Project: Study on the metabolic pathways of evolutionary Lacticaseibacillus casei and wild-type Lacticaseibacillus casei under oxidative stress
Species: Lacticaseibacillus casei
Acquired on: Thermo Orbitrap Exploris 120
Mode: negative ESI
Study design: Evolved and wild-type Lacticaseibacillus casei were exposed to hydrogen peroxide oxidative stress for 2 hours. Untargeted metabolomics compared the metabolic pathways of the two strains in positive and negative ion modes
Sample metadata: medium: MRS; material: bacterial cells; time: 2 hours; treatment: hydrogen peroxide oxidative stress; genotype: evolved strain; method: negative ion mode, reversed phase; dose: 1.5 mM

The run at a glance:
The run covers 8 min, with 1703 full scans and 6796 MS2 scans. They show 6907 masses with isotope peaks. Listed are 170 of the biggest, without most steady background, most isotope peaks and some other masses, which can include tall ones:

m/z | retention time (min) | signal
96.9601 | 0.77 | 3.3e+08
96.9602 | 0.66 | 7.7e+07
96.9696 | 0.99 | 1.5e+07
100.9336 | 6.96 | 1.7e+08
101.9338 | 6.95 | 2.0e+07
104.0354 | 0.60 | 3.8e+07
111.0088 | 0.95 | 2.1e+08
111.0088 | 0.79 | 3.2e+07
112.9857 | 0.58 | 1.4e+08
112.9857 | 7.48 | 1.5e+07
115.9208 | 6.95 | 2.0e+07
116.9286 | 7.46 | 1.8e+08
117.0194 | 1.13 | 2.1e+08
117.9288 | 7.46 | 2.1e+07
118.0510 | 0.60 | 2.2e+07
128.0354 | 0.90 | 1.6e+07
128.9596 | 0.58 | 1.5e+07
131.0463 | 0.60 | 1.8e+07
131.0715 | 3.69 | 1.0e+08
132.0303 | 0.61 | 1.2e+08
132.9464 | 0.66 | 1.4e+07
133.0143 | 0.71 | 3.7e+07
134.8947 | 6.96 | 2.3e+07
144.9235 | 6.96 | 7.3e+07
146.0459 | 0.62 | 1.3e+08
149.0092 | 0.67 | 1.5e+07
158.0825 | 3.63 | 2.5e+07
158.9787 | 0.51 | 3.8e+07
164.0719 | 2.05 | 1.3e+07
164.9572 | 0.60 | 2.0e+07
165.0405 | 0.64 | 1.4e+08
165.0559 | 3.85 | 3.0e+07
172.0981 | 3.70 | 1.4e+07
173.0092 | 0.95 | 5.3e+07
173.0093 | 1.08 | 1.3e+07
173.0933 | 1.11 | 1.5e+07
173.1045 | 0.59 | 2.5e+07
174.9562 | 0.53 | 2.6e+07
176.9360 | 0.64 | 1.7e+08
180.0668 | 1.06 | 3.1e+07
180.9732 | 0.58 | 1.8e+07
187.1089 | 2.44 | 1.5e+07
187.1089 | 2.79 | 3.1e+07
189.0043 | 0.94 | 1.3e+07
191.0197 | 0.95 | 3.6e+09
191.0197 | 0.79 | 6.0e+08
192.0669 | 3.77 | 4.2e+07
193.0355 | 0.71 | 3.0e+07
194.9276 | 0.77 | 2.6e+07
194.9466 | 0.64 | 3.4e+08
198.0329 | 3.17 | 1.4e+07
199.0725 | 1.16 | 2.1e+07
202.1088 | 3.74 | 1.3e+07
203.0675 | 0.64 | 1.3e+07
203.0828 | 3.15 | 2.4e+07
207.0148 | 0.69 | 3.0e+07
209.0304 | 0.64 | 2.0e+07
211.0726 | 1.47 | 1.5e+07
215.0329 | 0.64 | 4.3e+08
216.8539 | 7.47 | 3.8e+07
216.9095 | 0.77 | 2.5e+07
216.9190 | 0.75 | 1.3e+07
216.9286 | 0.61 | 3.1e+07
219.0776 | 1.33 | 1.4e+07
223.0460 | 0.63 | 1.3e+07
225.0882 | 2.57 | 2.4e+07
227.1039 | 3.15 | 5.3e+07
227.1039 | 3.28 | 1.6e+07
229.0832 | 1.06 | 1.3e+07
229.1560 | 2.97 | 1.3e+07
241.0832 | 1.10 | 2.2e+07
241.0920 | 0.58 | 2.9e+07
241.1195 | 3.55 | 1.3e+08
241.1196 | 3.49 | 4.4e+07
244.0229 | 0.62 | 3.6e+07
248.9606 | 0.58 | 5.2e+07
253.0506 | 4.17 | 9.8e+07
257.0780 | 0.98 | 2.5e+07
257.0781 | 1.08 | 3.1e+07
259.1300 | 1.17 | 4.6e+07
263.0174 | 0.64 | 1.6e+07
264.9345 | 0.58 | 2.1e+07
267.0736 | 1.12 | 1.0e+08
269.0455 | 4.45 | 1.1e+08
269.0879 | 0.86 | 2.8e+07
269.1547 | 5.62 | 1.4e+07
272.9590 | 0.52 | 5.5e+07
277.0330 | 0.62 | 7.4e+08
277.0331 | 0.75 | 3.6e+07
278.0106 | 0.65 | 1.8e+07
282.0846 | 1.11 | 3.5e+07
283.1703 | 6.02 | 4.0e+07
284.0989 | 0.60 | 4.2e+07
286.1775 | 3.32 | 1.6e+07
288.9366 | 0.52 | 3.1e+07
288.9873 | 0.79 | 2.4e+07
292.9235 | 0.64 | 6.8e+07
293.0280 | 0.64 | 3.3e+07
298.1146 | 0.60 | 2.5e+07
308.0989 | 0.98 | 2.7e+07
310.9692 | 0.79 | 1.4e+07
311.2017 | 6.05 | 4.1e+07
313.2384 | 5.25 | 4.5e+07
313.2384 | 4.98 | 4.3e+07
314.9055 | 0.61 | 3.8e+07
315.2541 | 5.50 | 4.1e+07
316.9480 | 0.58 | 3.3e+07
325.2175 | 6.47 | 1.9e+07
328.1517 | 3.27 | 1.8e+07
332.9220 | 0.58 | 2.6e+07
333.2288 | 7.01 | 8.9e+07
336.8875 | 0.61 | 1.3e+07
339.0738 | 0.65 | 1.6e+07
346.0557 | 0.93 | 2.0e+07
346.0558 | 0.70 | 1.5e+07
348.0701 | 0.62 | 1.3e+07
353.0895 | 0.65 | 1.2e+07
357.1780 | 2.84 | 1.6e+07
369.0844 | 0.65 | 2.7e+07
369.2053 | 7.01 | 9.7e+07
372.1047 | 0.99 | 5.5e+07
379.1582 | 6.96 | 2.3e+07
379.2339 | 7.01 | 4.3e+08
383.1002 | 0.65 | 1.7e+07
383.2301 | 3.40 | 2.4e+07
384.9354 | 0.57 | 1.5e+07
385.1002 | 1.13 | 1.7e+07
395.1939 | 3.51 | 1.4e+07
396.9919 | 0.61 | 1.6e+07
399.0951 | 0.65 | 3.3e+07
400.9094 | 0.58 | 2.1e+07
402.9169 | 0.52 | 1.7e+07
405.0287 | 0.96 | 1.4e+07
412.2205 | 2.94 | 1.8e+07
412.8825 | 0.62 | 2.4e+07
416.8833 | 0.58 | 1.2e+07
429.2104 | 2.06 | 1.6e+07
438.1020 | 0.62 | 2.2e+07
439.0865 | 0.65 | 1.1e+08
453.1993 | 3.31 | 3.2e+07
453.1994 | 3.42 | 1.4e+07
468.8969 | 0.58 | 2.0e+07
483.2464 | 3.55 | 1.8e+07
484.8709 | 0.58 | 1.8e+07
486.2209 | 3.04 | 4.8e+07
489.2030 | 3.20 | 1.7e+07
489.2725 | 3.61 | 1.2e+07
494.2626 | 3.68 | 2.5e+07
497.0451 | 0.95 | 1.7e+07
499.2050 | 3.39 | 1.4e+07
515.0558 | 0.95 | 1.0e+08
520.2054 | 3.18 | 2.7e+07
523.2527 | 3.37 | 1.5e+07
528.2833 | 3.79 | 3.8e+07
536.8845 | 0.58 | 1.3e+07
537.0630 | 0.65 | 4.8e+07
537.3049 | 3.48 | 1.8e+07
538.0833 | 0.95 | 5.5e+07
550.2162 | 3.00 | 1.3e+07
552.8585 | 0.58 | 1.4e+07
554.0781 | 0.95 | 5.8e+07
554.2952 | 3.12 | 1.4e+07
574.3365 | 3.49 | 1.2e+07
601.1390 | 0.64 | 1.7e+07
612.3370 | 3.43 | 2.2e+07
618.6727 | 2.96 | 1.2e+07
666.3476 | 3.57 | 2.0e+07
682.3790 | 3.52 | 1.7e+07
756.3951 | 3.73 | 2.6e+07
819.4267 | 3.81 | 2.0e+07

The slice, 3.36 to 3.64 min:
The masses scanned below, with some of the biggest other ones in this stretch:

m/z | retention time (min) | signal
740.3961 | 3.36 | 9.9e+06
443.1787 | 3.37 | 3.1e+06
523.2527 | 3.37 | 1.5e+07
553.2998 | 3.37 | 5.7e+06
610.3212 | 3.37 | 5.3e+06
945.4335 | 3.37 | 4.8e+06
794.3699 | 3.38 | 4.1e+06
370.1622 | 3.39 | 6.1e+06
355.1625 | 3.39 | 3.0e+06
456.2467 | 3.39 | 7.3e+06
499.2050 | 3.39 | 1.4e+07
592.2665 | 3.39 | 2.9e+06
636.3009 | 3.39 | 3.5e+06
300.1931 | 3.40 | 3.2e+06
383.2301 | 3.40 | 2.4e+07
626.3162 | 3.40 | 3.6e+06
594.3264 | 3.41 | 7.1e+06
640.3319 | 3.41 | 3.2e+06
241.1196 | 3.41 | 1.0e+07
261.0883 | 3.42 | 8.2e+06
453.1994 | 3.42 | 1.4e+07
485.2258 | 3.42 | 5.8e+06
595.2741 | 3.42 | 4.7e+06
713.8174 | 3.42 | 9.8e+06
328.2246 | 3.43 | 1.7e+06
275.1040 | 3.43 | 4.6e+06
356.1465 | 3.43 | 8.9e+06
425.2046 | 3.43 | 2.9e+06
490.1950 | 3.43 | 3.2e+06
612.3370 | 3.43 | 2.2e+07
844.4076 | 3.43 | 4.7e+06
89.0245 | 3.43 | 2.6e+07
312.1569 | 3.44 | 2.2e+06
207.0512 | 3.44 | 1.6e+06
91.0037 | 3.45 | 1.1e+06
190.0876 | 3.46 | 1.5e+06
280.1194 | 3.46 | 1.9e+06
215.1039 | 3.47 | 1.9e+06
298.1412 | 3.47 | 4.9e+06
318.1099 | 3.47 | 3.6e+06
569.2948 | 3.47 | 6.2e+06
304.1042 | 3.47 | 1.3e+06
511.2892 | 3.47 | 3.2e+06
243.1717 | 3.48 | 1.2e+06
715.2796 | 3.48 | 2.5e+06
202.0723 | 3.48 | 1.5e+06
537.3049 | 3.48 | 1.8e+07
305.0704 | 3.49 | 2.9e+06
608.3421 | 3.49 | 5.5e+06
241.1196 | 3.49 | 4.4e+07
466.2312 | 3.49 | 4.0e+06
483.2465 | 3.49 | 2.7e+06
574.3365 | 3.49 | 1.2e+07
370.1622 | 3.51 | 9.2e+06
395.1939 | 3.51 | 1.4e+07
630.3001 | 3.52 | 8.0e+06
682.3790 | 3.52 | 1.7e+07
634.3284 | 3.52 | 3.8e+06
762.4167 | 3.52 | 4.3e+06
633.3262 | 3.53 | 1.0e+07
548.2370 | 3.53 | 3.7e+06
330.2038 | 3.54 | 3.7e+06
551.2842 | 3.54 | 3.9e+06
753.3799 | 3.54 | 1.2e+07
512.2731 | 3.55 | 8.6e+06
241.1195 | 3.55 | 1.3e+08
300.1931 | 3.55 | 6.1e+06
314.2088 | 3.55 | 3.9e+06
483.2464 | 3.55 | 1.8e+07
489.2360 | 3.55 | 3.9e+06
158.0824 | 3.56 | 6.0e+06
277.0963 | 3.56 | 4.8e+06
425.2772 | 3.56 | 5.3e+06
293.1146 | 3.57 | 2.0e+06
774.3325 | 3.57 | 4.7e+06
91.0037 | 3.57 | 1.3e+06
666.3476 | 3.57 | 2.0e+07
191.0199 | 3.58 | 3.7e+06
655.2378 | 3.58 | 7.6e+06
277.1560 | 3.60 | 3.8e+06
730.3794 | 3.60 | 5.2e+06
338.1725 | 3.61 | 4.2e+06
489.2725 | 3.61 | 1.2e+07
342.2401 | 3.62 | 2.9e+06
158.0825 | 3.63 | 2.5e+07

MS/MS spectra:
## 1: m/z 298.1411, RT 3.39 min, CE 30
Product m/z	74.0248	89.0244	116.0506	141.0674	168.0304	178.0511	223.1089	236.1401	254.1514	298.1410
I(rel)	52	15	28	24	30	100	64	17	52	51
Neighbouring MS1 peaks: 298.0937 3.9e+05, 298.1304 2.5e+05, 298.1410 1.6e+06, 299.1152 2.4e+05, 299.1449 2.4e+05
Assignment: Ion formula probably C13H20N3O5-. Confidence 0.65.
Peak formulas, by exact mass:
74.0248 C2H4NO2-
89.0244 C3H5O3-
116.0506 C8H6N-
141.0674 C6H9N2O2-
168.0304 C7H6NO4-
178.0511 C9H8NO3-
223.1089 C11H15N2O3-
236.1401 C12H18N3O2-
254.1514 C12H20N3O3-
298.1410 precursor

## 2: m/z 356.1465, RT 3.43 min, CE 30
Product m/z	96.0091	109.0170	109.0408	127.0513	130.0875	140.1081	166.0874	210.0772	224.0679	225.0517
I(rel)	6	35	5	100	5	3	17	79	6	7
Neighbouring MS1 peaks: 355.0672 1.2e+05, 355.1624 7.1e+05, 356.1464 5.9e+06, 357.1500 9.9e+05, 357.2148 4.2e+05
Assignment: Likely formula C15H23N3O7 ([M-H]-, ion C15H22N3O7-). Confidence 0.93.
Peak formulas, by exact mass:
96.0091 C4H2NO2-
109.0170 C5H3NO2-•
109.0408 C5H5N2O-
127.0513 C5H7N2O2-
130.0875 C6H12NO2-
166.0874 C9H12NO2-
210.0772 C10H12NO4-
224.0679 C9H10N3O4-
225.0517 C9H9N2O5-
Possible structures for C15H23N3O7 [M-H]- (probability):
CCC(C)C(NC(=O)C(CC(=O)O)NC(=O)C1CCC(=O)N1)C(=O)O (in silico), p=14%
CC(C)CC(NC(=O)C(CC(=O)O)NC(=O)C1CCC(=O)N1)C(=O)O (in silico), p=5%
none of these, p=81%

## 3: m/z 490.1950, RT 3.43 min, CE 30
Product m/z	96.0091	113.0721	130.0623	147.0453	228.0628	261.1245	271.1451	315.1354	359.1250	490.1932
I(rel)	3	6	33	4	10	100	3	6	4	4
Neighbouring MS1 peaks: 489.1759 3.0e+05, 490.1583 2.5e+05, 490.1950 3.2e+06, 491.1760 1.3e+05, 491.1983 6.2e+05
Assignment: Likely formula C22H29N5O8 ([M-H]-, ion C22H28N5O8-). Confidence 0.99.
Peak formulas, by exact mass:
113.0721 C5H9N2O-
130.0623 C4H8N3O2-
147.0453 C9H7O2-
228.0628 C8H10N3O5-
261.1245 C14H17N2O3-
315.1354 C17H19N2O4-
490.1932 precursor
Possible structures for C22H29N5O8 [M-H]- (probability):
NC(=O)CC(N)C(=O)NC(CC(=O)O)C(=O)N1CCCC1C(=O)NC(Cc1ccccc1)C(=O)O (in silico), p=17%
none of these, p=83%

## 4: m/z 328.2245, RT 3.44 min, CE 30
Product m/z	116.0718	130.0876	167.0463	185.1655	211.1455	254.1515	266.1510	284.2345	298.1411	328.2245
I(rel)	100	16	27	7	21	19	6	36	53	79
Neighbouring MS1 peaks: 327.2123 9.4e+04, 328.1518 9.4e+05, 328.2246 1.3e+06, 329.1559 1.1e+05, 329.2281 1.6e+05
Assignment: Likely formula C16H31N3O4 ([M-H]-, ion C16H30N3O4-). Confidence 0.99.
Peak formulas, by exact mass:
116.0718 C5H10NO2-
130.0876 C6H12NO2-
167.0463 C7H7N2O3-
185.1655 C10H21N2O-
211.1455 C11H19N2O2-
254.1515 C12H20N3O3-
266.1510 C13H20N3O3-
284.2345 C15H30N3O2-
328.2245 precursor

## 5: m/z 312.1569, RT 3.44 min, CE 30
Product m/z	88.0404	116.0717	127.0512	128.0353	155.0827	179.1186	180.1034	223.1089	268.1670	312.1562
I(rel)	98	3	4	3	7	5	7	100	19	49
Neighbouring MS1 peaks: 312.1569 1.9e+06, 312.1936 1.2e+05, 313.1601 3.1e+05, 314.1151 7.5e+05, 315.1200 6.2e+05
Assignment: The ion is C14H22N3O5-. Possibly formed in the source. Confidence 0.99.
Peak formulas, by exact mass:
88.0404 C3H6NO2-
127.0512 C5H7N2O2-
155.0827 C7H11N2O2-
179.1186 C10H15N2O-
180.1034 C10H14NO2-
223.1089 C11H15N2O3-
268.1670 C13H22N3O3-
312.1562 precursor

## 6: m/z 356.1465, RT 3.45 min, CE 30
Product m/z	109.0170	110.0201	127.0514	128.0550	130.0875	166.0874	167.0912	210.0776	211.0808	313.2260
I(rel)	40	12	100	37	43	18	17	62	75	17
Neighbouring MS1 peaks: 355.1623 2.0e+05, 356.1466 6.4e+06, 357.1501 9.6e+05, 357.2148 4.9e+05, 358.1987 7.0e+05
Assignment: Likely formula C15H23N3O7 ([M-H]-, ion C15H22N3O7-). Confidence 0.79.
Peak formulas, by exact mass:
109.0170 C5H3NO2-•
127.0514 C5H7N2O2-
130.0875 C6H12NO2-
166.0874 C9H12NO2-
210.0776 C10H12NO4-

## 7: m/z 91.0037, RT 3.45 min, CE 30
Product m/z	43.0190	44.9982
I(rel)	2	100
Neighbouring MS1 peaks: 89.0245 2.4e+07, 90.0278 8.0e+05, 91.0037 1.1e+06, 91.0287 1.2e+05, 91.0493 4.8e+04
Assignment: The ion is C2H3O4-. A better scan would help confirm this. Confidence 0.95.
Peak formulas, by exact mass:
44.9982 CHO2-

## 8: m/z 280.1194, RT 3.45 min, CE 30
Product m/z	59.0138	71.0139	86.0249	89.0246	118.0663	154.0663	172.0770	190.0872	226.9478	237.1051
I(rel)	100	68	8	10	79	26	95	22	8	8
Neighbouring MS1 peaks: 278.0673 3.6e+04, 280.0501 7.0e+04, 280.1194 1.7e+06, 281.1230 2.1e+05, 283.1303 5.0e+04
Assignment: Likely formula C14H19NO5 ([M-H]-, ion C14H18NO5-). Confidence 0.87.
Peak formulas, by exact mass:
59.0138 C2H3O2-
71.0139 C3H3O2-
86.0249 C3H4NO2-
89.0246 C3H5O3-
118.0663 C8H8N-
154.0663 C11H8N-
172.0770 C11H10NO-
190.0872 C11H12NO2-

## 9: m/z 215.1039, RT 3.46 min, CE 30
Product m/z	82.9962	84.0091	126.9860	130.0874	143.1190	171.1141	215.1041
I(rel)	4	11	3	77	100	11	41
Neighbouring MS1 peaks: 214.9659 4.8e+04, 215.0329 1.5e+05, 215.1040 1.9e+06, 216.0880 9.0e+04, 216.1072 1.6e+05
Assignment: Likely formula C9H16N2O4 ([M-H]-, ion C9H15N2O4-). Confidence 1.00.
Peak formulas, by exact mass:
84.0091 C3H2NO2-
130.0874 C6H12NO2-
143.1190 C7H15N2O-
171.1141 C8H15N2O2-
215.1041 precursor
Possible structures for C9H16N2O4 [M-H]- (probability):
2-[(2-formamidoacetyl)amino]-4-methylpentanoic acid, CC(C)CC(NC(=O)CNC=O)C(=O)O, p=20%
CCC(C)C(NC(=O)CNC=O)C(=O)O (in silico), p=14%
2-[(2-formamidoacetyl)-methylamino]-3-methylbutanoic acid, CC(C)C(C(=O)O)N(C)C(=O)CNC=O, p=5%
none of these, p=61%

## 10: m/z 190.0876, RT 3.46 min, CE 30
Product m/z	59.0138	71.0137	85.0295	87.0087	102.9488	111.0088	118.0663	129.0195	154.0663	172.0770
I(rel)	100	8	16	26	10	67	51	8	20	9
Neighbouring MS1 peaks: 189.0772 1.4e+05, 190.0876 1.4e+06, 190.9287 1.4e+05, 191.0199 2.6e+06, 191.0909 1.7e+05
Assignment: Elutes with scan 8, whose fragments include this mass, so it may be a piece broken off in the ion source. Going by this scan only: Likely formula C11H13NO2 ([M-H]-, ion C11H12NO2-). Confidence 0.77.
Peak formulas, by exact mass:
59.0138 C2H3O2-
71.0137 C3H3O2-
85.0295 C4H5O2-
118.0663 C8H8N-
154.0663 C11H8N-
172.0770 C11H10NO-

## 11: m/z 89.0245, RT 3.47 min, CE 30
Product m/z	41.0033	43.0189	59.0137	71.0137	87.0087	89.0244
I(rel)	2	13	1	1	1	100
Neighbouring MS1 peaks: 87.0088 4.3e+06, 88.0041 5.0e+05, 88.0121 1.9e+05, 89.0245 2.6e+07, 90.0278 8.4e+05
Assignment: The ion is C3H5O3-. Confidence 1.00.
Peak formulas, by exact mass:
41.0033 C2HO-
43.0189 C2H3O-
59.0137 C2H3O2-
71.0137 C3H3O2-
89.0244 precursor

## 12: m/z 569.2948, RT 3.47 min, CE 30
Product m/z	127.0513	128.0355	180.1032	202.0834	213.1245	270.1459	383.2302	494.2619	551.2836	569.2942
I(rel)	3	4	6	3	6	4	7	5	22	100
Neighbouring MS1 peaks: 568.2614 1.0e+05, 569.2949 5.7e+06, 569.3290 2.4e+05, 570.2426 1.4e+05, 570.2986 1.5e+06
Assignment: Likely formula C25H42N6O9 ([M-H]-, ion C25H41N6O9-). Confidence 0.98. Class: Polypeptides.
Peak formulas, by exact mass:
127.0513 C5H7N2O2-
128.0355 C5H6NO3-
180.1032 C10H14NO2-
202.0834 C7H12N3O4-
213.1245 C10H17N2O3-
270.1459 C12H20N3O4-
383.2302 C18H31N4O5-
494.2619 C23H36N5O7-
551.2836 C25H39N6O8-
569.2942 precursor

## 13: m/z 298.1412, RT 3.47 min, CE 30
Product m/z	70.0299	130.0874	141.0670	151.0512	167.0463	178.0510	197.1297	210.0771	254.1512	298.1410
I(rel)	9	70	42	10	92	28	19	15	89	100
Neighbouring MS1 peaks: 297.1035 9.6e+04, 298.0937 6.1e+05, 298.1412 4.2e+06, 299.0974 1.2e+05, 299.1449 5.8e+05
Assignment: The ion is C13H20N3O5-. Confidence 1.00.
Peak formulas, by exact mass:
70.0299 C3H4NO-
130.0874 C6H12NO2-
141.0670 C6H9N2O2-
151.0512 C7H7N2O2-
167.0463 C7H7N2O3-
178.0510 C9H8NO3-
197.1297 C10H17N2O2-
210.0771 C10H12NO4-
254.1512 C12H20N3O3-
298.1410 precursor

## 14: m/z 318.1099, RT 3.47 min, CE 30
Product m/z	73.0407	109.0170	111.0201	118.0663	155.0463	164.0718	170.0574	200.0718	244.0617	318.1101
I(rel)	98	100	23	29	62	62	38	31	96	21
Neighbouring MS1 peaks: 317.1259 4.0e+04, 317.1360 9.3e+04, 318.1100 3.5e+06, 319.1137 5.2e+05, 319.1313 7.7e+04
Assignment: Likely formula C15H17N3O5 ([M-H]-, ion C15H16N3O5-). Confidence 0.92.
Peak formulas, by exact mass:
73.0407 C2H5N2O-
109.0170 C5H3NO2-•
118.0663 C8H8N-
155.0463 C6H7N2O3-
164.0718 C9H10NO2-
170.0574 C6H8N3O3-
200.0718 C12H10NO2-
244.0617 C13H10NO4-
318.1101 precursor
Possible structures for C15H17N3O5 [M-H]- (probability):
O=C(CC1NC(=O)CNC1=O)NC(Cc1ccccc1)C(=O)O (in silico), p=13%
none of these, p=87%

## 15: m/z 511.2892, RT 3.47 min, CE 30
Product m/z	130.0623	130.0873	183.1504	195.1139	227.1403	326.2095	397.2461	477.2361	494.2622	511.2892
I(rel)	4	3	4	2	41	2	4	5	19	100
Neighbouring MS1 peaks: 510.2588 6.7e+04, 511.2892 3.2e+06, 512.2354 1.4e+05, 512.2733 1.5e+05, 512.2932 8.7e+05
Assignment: Likely formula C23H40N6O7 ([M-H]-, ion C23H39N6O7-). Confidence 0.99.
Peak formulas, by exact mass:
130.0623 C4H8N3O2-
130.0873 C6H12NO2-
183.1504 C10H19N2O-
195.1139 C10H15N2O2-
227.1403 C11H19N2O3-
326.2095 C16H28N3O4-
397.2461 C19H33N4O5-
494.2622 C23H36N5O7-
511.2892 precursor

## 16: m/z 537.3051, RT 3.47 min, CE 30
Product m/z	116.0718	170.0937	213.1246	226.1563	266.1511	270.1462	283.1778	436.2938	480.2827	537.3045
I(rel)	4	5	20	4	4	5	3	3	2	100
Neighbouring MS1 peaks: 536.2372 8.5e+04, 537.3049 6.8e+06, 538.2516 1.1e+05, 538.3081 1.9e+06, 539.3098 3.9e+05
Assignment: The ion is C25H41N6O7-. Confidence 1.00.
Peak formulas, by exact mass:
116.0718 C5H10NO2-
170.0937 C7H12N3O2-
213.1246 C10H17N2O3-
226.1563 C11H20N3O2-
266.1511 C13H20N3O3-
270.1462 C12H20N3O4-
283.1778 C13H23N4O3-
436.2938 C22H38N5O4-
480.2827 C23H38N5O6-
537.3045 precursor

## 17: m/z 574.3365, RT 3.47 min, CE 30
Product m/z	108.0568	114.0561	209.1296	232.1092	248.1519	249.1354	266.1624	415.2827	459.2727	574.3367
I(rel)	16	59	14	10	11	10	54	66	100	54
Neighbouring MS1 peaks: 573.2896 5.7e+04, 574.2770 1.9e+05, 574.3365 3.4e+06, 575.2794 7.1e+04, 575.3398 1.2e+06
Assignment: The ion is C28H44N7O6-. Confidence 1.00. Class: Polypeptides.
Peak formulas, by exact mass:
108.0568 C5H6N3-
114.0561 C5H8NO2-
209.1296 C11H17N2O2-
232.1092 C12H14N3O2-
248.1519 C12H18N5O-
266.1624 C12H20N5O2-
459.2727 C23H35N6O4-
574.3367 precursor

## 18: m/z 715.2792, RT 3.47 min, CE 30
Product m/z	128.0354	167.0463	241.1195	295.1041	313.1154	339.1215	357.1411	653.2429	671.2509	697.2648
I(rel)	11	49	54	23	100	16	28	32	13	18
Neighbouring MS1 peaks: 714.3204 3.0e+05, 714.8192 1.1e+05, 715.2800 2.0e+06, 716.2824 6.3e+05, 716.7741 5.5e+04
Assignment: Likely formula C29H44N6O15 ([M-H]-, ion C29H43N6O15-). Confidence 0.94.
Peak formulas, by exact mass:
128.0354 C5H6NO3-
167.0463 C7H7N2O3-
241.1195 C11H17N2O4-
313.1154 C12H17N4O6-
339.1215 C16H15N6O3-
653.2429 C27H37N6O13-

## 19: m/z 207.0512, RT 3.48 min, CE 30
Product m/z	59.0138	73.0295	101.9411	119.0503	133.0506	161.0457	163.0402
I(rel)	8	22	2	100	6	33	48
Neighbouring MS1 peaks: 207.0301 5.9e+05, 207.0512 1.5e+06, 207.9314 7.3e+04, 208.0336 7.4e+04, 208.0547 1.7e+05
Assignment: The ion is C7H11O7-. Some main peaks are unassigned, so the spectrum may be mixed.

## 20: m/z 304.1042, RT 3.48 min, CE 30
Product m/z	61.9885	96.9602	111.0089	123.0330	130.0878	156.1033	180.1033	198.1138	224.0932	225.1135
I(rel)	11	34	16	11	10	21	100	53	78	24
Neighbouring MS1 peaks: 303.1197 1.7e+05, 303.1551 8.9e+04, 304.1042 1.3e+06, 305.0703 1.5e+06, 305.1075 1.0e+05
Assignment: The ion is C12H18NO8-. Confidence 1.00.
Peak formulas, by exact mass:
111.0089 C5H3O3-
123.0330 C6H5NO2-•
130.0878 C6H12NO2-
156.1033 C8H14NO2-
180.1033 C10H14NO2-
198.1138 C10H16NO3-
224.0932 C11H14NO4-

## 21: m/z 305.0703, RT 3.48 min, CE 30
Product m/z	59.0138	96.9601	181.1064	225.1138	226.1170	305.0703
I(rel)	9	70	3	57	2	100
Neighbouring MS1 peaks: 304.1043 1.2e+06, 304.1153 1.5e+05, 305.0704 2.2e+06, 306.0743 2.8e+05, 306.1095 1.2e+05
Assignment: Likely formula C12H18O7S ([M-H]-, ion C12H17O7S-). Confidence 0.99.
Peak formulas, by exact mass:
59.0138 C2H3O2-
96.9601 HO4S-
225.1138 C12H17O4-
305.0703 precursor

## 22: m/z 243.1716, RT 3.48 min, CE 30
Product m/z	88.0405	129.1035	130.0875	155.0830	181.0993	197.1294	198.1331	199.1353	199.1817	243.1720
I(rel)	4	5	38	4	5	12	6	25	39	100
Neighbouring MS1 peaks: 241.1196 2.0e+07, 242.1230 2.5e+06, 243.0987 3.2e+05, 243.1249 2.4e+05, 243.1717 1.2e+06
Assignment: Likely formula C12H24N2O3 ([M-H]-, ion C12H23N2O3-). Confidence 1.00. Class: Carboxylic acids and derivatives.
Peak formulas, by exact mass:
88.0405 C3H6NO2-
129.1035 C6H13N2O-
130.0875 C6H12NO2-
155.0830 C7H11N2O2-
181.0993 C9H13N2O2-
197.1294 C10H17N2O2-
199.1817 C11H23N2O-
243.1720 precursor

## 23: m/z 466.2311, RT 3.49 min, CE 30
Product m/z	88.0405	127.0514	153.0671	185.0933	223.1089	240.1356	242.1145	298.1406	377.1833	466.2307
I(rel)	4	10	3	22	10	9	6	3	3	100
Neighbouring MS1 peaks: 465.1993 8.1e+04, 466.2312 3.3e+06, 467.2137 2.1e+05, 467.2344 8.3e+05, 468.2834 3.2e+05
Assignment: The ion is C21H32N5O7-. Confidence 1.00.
Peak formulas, by exact mass:
88.0405 C3H6NO2-
127.0514 C5H7N2O2-
153.0671 C7H9N2O2-
185.0933 C8H13N2O3-
223.1089 C11H15N2O3-
240.1356 C11H18N3O3-
242.1145 C10H16N3O4-
298.1406 C13H20N3O5-
377.1833 C18H25N4O5-
466.2307 precursor

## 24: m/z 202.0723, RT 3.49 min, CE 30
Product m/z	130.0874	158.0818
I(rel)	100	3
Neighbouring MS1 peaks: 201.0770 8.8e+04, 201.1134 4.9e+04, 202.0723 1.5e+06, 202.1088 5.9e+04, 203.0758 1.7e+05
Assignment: Likely formula C8H13NO5 ([M-H]-, ion C8H12NO5-). Confidence 0.99.
Peak formulas, by exact mass:
130.0874 C6H12NO2-
Possible structures for C8H13NO5 [M-H]- (probability):
4-methyl-2-(oxaloamino)pentanoic acid, CC(C)CC(NC(=O)C(=O)O)C(=O)O, p=8%
CCC(C)C(NC(=O)C(=O)O)C(=O)O (in silico), p=4%
none of these, p=88%

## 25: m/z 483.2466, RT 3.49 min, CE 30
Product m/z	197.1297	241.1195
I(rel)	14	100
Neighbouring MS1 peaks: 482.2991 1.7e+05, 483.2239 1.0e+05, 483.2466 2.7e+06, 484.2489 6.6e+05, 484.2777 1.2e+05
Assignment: Ion formula probably C22H35N4O8-. Confidence 0.88.
Peak formulas, by exact mass:
197.1297 C10H17N2O2-
241.1195 C11H17N2O4-

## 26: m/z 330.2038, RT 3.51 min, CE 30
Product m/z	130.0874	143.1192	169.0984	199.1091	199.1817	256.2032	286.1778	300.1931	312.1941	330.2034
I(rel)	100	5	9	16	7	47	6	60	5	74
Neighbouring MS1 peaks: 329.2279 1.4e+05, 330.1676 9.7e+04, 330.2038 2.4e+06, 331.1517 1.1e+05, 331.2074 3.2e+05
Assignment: Likely formula C15H29N3O5 ([M-H]-, ion C15H28N3O5-). Confidence 0.99. Class: Carboxylic acids and derivatives.
Peak formulas, by exact mass:
130.0874 C6H12NO2-
143.1192 C7H15N2O-
169.0984 C8H13N2O2-
199.1091 C9H15N2O3-
199.1817 C11H23N2O-
256.2032 C13H26N3O2-
286.1778 C13H24N3O4-
300.1931 C14H26N3O4-
330.2034 precursor
Possible structures for C15H29N3O5 [M-H]- (probability):
Ser-Leu-Leu, CC(C)CC(NC(=O)C(CC(C)C)NC(=O)C(N)CO)C(=O)O, p=6%
Ser-Ile-Leu, CCC(C)C(NC(=O)C(N)CO)C(=O)NC(CC(C)C)C(=O)O, p=5%
Ser-Ile-Ile, CCC(C)C(NC(=O)C(NC(=O)C(N)CO)C(C)CC)C(=O)O, p=4%
Ser-Leu-Ile, CCC(C)C(NC(=O)C(CC(C)C)NC(=O)C(N)CO)C(=O)O, p=4%
none of these, p=81%

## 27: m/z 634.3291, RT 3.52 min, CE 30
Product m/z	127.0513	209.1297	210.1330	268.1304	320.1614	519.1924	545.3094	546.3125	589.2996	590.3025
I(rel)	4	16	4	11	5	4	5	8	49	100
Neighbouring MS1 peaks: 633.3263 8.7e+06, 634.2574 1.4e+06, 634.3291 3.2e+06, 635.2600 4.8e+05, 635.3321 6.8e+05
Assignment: The ion is C30H45N6O9-. What was isolated is the M+1 isotope of that ion.

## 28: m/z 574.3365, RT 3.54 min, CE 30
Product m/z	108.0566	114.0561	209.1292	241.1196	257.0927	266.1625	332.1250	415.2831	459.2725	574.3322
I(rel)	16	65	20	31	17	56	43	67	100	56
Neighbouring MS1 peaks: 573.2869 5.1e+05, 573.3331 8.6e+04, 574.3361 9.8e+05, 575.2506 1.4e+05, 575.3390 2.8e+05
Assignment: Fragments with one fitting formula: 114.0561 C5H8NO2-, 108.0566 C5H6N3-. Ranked ion formulas (unconfirmed): C28H44N7O6-, score 0.10.

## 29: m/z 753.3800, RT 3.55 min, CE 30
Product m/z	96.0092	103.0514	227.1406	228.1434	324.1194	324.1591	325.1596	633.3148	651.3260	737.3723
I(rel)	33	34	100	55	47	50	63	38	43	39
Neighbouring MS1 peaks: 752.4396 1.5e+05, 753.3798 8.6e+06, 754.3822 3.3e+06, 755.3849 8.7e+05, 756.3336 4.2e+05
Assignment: Likely formula C33H54N8O12 ([M-H]-, ion C33H53N8O12-). A better scan would help confirm this. Confidence 0.87.
Peak formulas, by exact mass:
96.0092 C4H2NO2-
103.0514 C3H7N2O2-
227.1406 C11H19N2O3-
324.1194 C14H18N3O6-
324.1591 C18H20N4O2-•

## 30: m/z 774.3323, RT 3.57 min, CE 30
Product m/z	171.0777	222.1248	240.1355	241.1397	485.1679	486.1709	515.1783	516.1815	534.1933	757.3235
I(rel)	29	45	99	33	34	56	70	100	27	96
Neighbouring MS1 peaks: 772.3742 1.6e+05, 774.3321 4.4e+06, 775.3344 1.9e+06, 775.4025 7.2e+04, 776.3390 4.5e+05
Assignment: Likely formula C35H49N7O13 ([M-H]-, ion C35H48N7O13-). A better scan would help confirm this. Confidence 0.89.
Peak formulas, by exact mass:
171.0777 C7H11N2O3-
222.1248 C11H16N3O2-
240.1355 C11H18N3O3-
486.1709 C18H26N6O10-•
516.1815 C19H28N6O11-•

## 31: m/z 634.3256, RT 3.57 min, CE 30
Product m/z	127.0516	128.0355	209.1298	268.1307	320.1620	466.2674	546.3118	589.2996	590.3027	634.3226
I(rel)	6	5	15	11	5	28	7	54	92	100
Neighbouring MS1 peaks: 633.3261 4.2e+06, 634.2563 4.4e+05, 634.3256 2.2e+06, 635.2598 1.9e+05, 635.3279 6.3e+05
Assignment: The ion is C34H44N5O7-. A better scan would help confirm this.

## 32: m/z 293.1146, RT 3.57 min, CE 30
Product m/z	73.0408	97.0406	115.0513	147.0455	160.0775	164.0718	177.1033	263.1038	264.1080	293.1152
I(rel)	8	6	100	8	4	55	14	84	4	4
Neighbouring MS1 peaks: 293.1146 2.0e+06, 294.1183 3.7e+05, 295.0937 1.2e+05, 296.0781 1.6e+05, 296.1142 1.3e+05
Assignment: [M-H]- of C14H18N2O5; probably CC(=O)NC(CO)C(=O)NC(Cc1ccccc1)C(=O)O or a near isomer. Confidence 0.78.
Peak formulas, by exact mass:
73.0408 C2H5N2O-
97.0406 C4H5N2O-
115.0513 C4H7N2O2-
147.0455 C9H7O2-
164.0718 C9H10NO2-
177.1033 C10H13N2O-
263.1038 C13H15N2O4-
293.1152 precursor

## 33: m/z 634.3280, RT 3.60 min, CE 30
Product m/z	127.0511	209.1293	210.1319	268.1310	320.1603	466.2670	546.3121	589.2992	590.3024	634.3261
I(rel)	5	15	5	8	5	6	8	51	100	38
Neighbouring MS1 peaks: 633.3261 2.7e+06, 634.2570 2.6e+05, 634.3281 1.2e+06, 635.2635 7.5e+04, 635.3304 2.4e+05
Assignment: The ion is C30H45N6O9-. What was isolated is the M+1 isotope of that ion.

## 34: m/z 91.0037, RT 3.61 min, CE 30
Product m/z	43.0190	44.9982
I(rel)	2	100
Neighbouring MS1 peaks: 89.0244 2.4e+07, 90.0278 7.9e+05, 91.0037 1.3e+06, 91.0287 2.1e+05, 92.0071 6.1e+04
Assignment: The ion is C2H3O4-. A better scan would help confirm this. Confidence 0.96.
Peak formulas, by exact mass:
44.9982 CHO2-

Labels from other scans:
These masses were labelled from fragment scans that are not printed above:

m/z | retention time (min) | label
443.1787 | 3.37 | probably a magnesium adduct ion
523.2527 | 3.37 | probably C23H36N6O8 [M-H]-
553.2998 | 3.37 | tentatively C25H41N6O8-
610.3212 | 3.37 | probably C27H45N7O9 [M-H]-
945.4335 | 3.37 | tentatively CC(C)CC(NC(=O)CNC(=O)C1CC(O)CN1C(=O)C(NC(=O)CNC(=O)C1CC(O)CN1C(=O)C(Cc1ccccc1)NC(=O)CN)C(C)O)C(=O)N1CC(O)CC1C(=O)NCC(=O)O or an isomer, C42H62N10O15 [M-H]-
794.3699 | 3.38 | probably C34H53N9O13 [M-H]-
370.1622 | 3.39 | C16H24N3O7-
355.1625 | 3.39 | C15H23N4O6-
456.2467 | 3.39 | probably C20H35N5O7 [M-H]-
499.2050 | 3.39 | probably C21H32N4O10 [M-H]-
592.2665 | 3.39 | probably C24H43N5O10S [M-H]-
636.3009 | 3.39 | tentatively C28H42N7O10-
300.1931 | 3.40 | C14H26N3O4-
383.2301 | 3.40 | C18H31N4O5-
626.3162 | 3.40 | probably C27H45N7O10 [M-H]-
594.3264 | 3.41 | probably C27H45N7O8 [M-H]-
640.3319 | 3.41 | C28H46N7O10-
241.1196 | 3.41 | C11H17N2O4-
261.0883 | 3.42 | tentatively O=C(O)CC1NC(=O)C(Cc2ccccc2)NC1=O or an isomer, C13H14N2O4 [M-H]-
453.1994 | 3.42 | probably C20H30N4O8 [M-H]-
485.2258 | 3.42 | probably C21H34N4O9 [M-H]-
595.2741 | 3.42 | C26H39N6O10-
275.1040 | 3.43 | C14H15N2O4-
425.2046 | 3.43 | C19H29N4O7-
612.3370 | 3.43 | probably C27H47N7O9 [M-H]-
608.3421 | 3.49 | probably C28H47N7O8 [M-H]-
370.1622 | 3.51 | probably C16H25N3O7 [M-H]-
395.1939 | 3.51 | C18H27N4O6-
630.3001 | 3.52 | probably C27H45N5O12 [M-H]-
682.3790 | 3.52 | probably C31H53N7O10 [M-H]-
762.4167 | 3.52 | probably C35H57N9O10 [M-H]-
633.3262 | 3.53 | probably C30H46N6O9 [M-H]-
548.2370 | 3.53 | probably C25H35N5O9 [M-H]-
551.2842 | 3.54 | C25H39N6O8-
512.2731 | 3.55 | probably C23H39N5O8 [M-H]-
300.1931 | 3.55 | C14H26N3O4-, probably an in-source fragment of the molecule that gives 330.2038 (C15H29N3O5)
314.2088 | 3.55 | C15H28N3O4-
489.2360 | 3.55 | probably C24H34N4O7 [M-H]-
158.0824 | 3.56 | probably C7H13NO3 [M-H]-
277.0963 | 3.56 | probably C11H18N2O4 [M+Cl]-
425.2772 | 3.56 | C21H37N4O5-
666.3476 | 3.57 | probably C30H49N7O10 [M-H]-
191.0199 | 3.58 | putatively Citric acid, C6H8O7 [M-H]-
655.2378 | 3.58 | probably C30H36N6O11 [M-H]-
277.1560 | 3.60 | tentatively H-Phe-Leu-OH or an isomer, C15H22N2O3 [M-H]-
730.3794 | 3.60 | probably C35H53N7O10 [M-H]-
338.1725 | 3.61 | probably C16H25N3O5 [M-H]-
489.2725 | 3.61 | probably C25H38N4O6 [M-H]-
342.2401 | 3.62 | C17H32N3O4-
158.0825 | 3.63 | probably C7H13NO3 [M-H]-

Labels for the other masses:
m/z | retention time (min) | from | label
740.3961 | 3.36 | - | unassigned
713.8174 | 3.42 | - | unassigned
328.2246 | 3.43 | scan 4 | probably C16H31N3O4 [M-H]-
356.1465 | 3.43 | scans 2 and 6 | probably C15H23N3O7 [M-H]-
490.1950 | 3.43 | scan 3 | probably C22H29N5O8 [M-H]-
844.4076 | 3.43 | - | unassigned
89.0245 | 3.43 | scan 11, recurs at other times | C3H5O3- (perhaps background, or a peak's tail)
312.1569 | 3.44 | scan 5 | C14H22N3O5-
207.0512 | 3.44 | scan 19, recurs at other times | probably C7H11O7- (the spectrum may be mixed) (perhaps background, or a peak's tail)
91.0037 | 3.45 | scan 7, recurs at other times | probably C2H3O4- (perhaps background, or a peak's tail)
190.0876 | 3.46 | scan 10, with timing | C11H12NO2-, probably an in-source fragment of the molecule that gives 280.1194 (C14H19NO5)
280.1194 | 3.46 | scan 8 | probably C14H19NO5 [M-H]-
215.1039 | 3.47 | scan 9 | probably C9H16N2O4 [M-H]-
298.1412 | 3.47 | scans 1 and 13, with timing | C13H20N3O5-, probably an in-source fragment of the molecule that gives 466.2312 (C21H32N5O7-)
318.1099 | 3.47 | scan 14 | probably C15H17N3O5 [M-H]-
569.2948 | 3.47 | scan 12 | probably C25H42N6O9 [M-H]-
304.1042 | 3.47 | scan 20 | C12H18NO8-
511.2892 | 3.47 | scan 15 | probably C23H40N6O7 [M-H]-
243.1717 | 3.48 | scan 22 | probably C12H24N2O3 [M-H]-
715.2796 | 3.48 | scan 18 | probably C29H44N6O15 [M-H]-
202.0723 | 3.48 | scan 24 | probably C8H13NO5 [M-H]-
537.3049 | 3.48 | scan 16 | C25H41N6O7-
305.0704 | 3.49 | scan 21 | probably C12H18O7S [M-H]-
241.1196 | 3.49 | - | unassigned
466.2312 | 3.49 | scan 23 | C21H32N5O7-
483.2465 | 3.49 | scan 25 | tentatively C22H35N4O8-
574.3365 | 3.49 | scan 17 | C28H44N7O6-
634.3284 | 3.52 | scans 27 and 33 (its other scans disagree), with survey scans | probably an isotope peak of 633.3262
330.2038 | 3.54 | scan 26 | probably C15H29N3O5 [M-H]-
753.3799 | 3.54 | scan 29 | probably C33H54N8O12 [M-H]-
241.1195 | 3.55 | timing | probably [M-H]- of the molecule that gives 277.0963 (C11H18N2O4)
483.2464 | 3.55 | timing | probably [2M-H]- of the molecule that gives 277.0963 (C11H18N2O4)
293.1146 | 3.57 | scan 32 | likely CC(=O)NC(CO)C(=O)NC(Cc1ccccc1)C(=O)O or an isomer, C14H18N2O5 [M-H]-
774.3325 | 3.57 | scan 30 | probably C35H49N7O13 [M-H]-
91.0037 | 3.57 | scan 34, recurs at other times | probably C2H3O4- (perhaps background, or a peak's tail)

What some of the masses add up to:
- At 3.46 min, 2 masses probably come from one molecule, C14H19NO5: 280.1194 [M-H]- and 190.0876 fragment.
- At 3.54 min, 2 masses probably come from one molecule, C15H29N3O5: 330.2038 [M-H]- and 300.1931 fragment.
- At 3.56 min, 3 masses probably come from one molecule, C11H18N2O4: 277.0963 [M+Cl]-, 241.1195 [M-H]- and 483.2464 [2M-H]-.